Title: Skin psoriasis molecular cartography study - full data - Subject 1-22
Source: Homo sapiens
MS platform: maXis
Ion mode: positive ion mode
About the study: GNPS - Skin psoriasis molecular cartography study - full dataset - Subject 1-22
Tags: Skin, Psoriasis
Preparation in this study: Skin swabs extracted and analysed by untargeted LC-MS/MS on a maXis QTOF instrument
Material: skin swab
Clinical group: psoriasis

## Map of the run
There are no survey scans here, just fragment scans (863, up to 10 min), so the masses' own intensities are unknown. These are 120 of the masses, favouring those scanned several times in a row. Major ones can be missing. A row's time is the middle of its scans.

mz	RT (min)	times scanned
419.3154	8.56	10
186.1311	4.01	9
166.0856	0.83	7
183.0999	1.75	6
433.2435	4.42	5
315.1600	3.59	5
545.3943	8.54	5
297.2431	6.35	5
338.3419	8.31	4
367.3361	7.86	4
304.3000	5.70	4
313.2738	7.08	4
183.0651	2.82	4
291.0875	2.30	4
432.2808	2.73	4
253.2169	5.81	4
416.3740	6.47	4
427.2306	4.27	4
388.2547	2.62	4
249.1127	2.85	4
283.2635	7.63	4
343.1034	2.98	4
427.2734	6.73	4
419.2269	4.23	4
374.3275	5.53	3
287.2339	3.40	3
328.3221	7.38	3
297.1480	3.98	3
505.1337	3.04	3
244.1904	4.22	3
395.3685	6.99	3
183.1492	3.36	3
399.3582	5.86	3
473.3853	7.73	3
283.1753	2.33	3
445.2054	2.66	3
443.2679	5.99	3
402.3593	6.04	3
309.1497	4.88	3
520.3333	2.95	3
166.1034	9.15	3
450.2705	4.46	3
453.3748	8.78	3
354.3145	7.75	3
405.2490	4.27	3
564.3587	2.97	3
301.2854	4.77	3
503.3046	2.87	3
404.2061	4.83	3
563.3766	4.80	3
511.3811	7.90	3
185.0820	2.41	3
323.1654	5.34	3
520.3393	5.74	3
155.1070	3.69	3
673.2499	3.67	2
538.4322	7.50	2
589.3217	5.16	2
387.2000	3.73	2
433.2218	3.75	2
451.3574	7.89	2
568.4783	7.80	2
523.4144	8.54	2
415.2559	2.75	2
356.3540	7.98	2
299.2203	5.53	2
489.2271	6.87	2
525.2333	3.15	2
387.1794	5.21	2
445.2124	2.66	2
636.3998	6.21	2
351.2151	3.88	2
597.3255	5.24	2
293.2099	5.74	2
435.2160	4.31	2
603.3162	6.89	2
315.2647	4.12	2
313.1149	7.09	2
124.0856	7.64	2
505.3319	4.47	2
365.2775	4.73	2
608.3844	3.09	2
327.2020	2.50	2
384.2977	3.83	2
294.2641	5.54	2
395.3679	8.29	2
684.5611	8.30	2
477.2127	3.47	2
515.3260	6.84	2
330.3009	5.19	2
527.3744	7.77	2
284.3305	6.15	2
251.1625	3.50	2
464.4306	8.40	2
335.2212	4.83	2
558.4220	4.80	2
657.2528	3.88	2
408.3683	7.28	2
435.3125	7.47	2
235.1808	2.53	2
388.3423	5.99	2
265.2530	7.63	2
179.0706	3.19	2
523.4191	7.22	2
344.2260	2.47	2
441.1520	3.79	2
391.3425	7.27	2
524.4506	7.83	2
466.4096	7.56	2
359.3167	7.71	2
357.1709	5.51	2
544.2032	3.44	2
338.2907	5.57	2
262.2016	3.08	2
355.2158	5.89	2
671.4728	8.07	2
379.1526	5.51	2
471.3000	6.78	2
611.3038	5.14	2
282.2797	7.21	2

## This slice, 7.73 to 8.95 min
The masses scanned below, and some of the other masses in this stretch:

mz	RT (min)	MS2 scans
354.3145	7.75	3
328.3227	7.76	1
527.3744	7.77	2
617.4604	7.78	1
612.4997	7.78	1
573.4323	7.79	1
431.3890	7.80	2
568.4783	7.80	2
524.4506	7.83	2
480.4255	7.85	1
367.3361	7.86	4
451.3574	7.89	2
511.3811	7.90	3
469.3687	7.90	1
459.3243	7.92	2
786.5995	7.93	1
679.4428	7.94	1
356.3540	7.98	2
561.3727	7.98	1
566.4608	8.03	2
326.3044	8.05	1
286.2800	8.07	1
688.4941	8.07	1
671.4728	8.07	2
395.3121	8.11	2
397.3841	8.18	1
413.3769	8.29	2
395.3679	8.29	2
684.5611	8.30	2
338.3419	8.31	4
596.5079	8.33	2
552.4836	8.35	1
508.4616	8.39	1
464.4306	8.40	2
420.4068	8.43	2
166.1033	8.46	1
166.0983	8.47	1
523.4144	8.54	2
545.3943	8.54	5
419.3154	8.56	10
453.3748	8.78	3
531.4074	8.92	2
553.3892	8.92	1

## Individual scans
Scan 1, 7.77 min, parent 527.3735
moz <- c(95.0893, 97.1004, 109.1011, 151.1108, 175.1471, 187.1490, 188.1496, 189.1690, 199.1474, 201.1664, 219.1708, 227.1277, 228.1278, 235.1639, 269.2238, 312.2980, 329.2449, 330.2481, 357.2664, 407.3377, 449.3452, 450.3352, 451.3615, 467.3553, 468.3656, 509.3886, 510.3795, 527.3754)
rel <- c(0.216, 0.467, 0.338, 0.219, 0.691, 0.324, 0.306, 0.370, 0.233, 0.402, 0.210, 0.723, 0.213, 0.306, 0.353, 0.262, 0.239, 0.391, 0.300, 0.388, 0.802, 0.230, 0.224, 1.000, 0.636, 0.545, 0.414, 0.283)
Best ion formula, uncertain: C33H51O5+.

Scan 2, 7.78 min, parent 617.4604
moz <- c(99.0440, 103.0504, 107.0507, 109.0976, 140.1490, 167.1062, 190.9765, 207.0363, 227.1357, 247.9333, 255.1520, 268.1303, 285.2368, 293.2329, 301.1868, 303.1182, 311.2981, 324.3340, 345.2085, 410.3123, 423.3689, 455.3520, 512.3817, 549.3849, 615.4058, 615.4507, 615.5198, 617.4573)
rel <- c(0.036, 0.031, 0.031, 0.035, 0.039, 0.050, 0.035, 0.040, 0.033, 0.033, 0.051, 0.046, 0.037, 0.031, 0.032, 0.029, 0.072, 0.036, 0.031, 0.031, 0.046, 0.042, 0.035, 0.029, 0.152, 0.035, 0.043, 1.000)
Best ion formula, uncertain: C32H66NaO9+. This ion alone may not settle the call.

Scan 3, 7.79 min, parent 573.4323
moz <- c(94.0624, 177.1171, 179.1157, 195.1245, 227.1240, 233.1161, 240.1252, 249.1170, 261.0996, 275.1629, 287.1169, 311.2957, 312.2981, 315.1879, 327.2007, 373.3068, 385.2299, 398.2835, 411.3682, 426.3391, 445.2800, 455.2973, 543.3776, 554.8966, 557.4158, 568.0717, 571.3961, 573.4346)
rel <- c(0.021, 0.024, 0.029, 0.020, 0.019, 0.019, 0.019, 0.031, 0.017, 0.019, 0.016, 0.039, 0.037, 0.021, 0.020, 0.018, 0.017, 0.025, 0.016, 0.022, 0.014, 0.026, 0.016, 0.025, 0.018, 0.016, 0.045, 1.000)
Best ion formula, uncertain: C30H62NaO8+. This ion alone may not settle the call.

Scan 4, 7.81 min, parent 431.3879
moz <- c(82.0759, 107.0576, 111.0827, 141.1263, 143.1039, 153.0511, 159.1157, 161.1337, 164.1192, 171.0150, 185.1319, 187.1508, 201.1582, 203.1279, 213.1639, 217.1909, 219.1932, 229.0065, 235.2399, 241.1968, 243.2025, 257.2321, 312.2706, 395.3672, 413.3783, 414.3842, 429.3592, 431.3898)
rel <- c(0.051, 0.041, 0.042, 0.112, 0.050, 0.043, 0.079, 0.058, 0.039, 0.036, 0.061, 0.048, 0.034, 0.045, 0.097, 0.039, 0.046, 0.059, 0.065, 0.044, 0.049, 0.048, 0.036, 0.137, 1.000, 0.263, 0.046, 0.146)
The ion is C29H51O2+. Estimated probability 0.98.
Peaks:
141.1263 C9H17O+
159.1157 C12H15+
185.1319 C14H17+
213.1639 C16H21+
395.3672 C29H47+
413.3783 C29H49O+
431.3898 C29H51O2+ (precursor)

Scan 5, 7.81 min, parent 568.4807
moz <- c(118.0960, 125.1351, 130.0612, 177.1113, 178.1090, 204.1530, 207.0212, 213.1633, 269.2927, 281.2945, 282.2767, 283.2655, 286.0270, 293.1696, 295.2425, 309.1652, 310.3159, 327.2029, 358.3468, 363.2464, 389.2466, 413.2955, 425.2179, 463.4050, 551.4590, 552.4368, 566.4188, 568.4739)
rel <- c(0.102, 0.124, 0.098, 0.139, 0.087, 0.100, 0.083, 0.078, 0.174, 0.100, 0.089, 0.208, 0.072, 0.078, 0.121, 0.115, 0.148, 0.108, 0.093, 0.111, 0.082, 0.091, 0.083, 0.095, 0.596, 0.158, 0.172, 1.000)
Best ion formula, uncertain: C30H66NO8+. A better scan would help confirm this.

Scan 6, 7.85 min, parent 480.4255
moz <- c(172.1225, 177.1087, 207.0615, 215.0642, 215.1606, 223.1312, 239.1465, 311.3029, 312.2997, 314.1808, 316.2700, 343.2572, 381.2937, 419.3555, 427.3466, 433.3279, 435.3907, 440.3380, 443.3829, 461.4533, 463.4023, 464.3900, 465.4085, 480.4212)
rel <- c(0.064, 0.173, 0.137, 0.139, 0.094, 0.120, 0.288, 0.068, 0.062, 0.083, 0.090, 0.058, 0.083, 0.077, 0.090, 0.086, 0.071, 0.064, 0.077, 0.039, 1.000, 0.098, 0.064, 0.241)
Likely formula C26H54O6 ([M+NH4]+, ion C26H58NO6+). A better scan would help confirm this. Estimated probability 0.88.
Peaks:
463.4023 C26H55O6+
480.4212 C26H58NO6+ (precursor)
Chance of each structure for C26H54O6 [M+NH4]+:
2-[2-[2-[2-(2-hexadecoxyethoxy)ethoxy]ethoxy]ethoxy]ethanol, CCCCCCCCCCCCCCCCOCCOCCOCCOCCOCCO, p=0.39
other, p=0.61

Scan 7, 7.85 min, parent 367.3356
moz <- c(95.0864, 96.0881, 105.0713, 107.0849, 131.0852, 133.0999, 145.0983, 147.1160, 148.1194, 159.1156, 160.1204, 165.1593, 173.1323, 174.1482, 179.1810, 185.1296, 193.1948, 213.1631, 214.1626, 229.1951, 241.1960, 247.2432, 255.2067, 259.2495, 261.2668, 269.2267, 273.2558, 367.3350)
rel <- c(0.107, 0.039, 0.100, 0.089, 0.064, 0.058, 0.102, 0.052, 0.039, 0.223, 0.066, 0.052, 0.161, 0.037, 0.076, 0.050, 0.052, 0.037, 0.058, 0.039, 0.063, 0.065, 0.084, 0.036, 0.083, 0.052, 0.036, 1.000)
The ion is C27H43+. Estimated probability 0.99.
Peaks:
95.0864 C7H11+
107.0849 C8H11+
131.0852 C10H11+
133.0999 C10H13+
147.1160 C11H15+
159.1156 C12H15+
173.1323 C13H17+
193.1948 C14H25+
213.1631 C16H21+
229.1951 C17H25+
241.1960 C18H25+
247.2432 C18H31+
269.2267 C20H29+
273.2558 C20H33+
367.3350 C27H43+ (precursor)
Chance of each structure:
22R-hydroxycholesterol (LMST01010086), CC(C)CCC(O)C(C)C1CCC2C3CC=C4CC(O)CCC4(C)C3CCC12C as [M+H-2H2O]+, p=0.11
CC(C)=CCCC(C)C1CCC2C3CC=C4C=CCCC4(C)C3CCC12C as [M+H]+, p=0.04
CC(C)CCCC(C)C1CCC2C3=CC=C4C=CCCC4(C)C3CCC21C as [M+H]+, p=0.04
20S-Hydroxycholesterol, CC(C)CCCC(C)(O)C1CCC2C3CC=C4CC(O)CCC4(C)C3CCC21C as [M+H-2H2O]+, p=0.04
other, p=0.77

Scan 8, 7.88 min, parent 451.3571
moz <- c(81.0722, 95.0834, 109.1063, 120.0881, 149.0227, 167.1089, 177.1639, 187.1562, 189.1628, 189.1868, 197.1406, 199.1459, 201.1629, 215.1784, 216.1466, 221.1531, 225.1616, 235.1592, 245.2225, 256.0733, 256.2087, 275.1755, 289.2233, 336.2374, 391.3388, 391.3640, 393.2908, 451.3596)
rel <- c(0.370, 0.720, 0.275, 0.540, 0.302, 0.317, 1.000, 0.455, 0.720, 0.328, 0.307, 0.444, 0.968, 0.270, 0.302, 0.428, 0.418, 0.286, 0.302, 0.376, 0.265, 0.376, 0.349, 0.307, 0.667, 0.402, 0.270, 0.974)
Best ion formula, uncertain: C31H47O2+. Much of the strong signal is not assigned to this ion.

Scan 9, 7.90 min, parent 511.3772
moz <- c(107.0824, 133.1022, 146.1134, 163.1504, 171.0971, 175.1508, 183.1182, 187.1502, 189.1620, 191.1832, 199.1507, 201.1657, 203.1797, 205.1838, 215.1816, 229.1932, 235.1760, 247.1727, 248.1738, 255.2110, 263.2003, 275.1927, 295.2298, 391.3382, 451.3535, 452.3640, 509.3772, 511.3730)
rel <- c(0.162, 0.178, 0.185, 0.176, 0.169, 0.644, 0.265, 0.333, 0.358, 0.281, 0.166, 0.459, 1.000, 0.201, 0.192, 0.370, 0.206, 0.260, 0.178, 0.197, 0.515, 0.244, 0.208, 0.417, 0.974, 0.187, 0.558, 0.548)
Losses from the precursor: C2H4O2 to 451.3535. By mass alone: 133.1022 C10H13+.

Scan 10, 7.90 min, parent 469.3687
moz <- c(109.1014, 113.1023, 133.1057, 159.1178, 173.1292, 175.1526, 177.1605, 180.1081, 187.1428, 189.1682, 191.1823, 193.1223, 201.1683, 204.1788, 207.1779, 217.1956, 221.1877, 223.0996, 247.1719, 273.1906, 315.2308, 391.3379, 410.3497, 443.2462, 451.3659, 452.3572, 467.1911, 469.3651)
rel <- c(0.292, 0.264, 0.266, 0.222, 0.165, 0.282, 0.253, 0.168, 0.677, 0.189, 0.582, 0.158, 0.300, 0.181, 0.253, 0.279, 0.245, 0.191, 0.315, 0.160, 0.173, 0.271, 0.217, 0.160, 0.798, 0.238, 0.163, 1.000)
The ion is C31H49O3+. A better scan would help confirm this. Much of the strong signal is not assigned to this ion.

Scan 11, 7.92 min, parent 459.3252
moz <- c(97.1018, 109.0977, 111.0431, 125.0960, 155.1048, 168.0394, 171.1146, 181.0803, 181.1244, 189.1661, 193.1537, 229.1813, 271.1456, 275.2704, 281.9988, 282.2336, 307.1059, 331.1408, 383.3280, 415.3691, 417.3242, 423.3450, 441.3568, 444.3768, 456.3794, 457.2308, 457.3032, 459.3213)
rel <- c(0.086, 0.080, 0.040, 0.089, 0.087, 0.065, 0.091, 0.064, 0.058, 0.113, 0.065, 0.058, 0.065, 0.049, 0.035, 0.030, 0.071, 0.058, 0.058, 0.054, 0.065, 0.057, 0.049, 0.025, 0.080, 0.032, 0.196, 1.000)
By mass alone: 168.0394 C6H6N3O3+, 97.1018 C7H13+.

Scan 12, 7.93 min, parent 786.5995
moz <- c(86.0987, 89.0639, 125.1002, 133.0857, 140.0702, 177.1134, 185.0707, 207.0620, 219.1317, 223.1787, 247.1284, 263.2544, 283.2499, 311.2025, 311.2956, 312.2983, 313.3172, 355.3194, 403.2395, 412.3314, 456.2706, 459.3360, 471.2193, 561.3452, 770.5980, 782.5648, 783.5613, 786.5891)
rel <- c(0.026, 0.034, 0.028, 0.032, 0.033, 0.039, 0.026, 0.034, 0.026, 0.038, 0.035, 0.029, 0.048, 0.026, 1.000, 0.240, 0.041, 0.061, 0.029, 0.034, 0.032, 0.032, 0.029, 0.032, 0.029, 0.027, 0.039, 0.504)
Probably PA 41:3, C44H81O8P, as [M+NH4]+. Estimated probability 0.72.
Peaks:
311.2956 C20H39O2+
355.3194 C22H43O3+

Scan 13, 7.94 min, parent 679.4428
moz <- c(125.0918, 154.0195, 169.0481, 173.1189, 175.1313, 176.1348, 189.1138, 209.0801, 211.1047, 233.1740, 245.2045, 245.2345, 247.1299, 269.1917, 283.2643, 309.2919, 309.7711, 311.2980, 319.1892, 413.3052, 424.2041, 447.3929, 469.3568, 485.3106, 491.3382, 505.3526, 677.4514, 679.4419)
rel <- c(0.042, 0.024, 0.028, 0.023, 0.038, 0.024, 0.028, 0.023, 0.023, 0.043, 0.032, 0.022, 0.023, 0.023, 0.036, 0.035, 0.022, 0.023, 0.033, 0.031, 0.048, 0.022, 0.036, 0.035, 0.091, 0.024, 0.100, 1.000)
The ion is C36H64NaO10+. A better scan would help confirm this. Estimated probability 0.94.
Peaks:
175.1313 C9H19O3+
209.0801 C11H13O4+
233.1740 C12H25O4+
247.1299 C13H20NaO3+
269.1917 C19H25O+
283.2643 C18H35O2+
413.3052 C25H42NaO3+
424.2041 C20H33NaO8+•
491.3382 C29H47O6+
679.4419 C36H64NaO10+ (precursor)

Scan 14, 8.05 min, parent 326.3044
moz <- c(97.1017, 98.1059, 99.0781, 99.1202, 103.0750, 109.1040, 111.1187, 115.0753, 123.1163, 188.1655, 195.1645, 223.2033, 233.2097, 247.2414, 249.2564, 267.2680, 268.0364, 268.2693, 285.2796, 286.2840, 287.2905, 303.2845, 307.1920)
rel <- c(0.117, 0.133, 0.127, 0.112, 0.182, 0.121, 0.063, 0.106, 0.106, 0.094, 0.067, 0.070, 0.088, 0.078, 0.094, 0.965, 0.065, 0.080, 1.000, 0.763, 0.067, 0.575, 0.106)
The ion is C20H40NO2+. Estimated probability 0.95.
Peaks:
97.1017 C7H13+
103.0750 C5H11O2+
115.0753 C6H11O2+
123.1163 C9H15+
188.1655 C10H22NO2+
247.2414 C18H31+
249.2564 C18H33+
267.2680 C18H35O+
285.2796 C18H37O2+

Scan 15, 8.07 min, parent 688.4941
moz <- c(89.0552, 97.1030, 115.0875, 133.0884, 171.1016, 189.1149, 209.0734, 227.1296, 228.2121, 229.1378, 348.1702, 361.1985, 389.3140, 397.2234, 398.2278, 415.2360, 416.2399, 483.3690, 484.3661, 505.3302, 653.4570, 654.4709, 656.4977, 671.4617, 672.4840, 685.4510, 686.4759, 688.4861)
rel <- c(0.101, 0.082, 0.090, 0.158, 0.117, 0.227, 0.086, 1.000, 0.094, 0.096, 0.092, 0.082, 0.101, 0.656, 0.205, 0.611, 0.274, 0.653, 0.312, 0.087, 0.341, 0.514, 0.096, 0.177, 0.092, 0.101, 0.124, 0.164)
The ion is C37H70NO10+. Estimated probability 0.96.
Peaks:
171.1016 C9H15O3+
189.1149 C12H15NO+•
227.1296 C15H17NO+•
361.1985 C21H29O5+
483.3690 C28H51O6+
484.3661 C27H50NO6+
653.4570 C37H65O9+
654.4709 C37H66O9+•

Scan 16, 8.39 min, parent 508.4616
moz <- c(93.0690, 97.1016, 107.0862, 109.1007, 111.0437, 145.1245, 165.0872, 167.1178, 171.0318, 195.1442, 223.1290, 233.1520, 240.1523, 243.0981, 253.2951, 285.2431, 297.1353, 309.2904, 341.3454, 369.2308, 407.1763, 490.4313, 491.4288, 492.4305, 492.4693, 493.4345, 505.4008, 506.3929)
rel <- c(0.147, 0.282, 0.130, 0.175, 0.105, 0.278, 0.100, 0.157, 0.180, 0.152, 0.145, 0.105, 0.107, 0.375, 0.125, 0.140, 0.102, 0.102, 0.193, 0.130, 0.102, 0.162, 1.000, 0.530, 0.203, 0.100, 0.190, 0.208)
By mass alone: 109.1007 C8H13+, 107.0862 C8H11+, 97.1016 C7H13+.

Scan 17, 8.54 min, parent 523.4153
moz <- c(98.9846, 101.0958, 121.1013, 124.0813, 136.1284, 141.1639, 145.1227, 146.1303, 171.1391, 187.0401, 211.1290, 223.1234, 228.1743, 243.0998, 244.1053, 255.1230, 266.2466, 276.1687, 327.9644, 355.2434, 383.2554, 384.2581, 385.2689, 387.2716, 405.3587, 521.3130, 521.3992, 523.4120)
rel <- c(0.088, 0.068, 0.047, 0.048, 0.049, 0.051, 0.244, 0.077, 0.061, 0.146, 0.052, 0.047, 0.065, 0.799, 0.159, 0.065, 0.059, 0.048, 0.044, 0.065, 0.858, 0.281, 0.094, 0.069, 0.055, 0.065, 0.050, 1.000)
By mass alone: 171.1391 C10H19O2+, 141.1639 C10H21+, 121.1013 C9H13+.

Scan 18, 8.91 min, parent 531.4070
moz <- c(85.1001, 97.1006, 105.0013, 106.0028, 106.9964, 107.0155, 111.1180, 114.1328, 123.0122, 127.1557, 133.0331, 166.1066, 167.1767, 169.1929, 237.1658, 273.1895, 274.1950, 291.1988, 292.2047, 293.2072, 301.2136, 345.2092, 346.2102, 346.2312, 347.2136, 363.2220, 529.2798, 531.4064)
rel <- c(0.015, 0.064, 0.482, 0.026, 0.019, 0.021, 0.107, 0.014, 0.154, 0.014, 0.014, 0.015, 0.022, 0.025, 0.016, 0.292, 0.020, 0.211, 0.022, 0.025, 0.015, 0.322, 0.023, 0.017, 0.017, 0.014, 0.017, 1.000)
C30H58O5S, [M+H]+: CCCCCCCCCCCCOC(=O)CCSCCC(=O)OCCCCCCC(O)CCCCC or an isomer (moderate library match). The spectrum does not place double bonds or branches.
Peaks:
85.1001 C6H13+
97.1006 C7H13+
105.0013 C3H5O2S+
111.1180 C8H15+
273.1895 C15H29O2S+
291.1988 C15H31O3S+
345.2092 C18H33O4S+
363.2220 C18H35O5S+
531.4064 C30H59O5S+ (precursor)

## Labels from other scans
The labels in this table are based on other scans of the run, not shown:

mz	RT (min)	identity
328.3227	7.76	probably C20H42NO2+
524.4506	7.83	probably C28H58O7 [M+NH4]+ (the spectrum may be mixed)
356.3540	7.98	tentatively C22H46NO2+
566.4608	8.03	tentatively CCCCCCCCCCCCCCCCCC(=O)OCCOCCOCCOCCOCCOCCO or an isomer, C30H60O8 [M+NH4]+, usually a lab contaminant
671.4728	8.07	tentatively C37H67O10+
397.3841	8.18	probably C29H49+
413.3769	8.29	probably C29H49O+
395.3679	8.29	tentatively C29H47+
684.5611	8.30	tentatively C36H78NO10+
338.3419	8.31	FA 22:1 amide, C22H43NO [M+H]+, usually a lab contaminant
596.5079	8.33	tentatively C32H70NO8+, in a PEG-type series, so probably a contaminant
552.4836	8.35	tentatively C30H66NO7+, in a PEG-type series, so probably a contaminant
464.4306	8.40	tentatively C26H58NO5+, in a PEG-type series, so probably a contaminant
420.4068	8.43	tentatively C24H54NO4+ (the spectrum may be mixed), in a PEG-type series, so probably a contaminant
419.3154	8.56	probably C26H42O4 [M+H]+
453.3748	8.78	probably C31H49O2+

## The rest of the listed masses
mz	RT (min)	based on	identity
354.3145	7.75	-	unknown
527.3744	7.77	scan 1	tentatively C33H51O5+
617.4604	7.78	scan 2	tentatively C32H66NaO9+
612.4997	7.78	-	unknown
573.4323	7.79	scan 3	tentatively C30H62NaO8+
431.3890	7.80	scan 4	C29H51O2+
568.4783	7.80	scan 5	tentatively C30H66NO8+
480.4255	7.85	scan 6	probably C26H54O6 [M+NH4]+
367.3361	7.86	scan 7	C27H43+
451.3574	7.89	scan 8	tentatively C31H47O2+ (the spectrum may be mixed)
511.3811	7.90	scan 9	unknown
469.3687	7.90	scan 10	probably C31H49O3+ (the spectrum may be mixed)
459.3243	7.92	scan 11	unknown
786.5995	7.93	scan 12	likely PA 41:3, C44H81O8P [M+NH4]+
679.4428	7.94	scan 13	probably C36H64NaO10+
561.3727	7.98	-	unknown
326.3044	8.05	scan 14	C20H40NO2+
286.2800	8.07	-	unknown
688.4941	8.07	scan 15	C37H70NO10+
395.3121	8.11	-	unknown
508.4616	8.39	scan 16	unknown
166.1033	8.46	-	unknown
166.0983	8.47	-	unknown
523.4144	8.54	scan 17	unknown
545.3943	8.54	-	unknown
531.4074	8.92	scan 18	tentatively CCCCCCCCCCCCOC(=O)CCSCCC(=O)OCCCCCCC(O)CCCCC or an isomer, C30H58O5S [M+H]+, usually a lab contaminant
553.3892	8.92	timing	probably [M+Na]+ of the molecule that gives 531.4074 (tentatively CCCCCCCCCCCCOC(=O)CCSCCC(=O)OCCCCCCC(O)CCCCC or an isomer), usually a lab contaminant

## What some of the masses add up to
- At 8.92 min, 2 masses probably come from one molecule, tentatively CCCCCCCCCCCCOC(=O)CCSCCC(=O)OCCCCCCC(O)CCCCC or an isomer (C30H58O5S), usually a lab contaminant: 531.4074 [M+H]+ and 553.3892 [M+Na]+.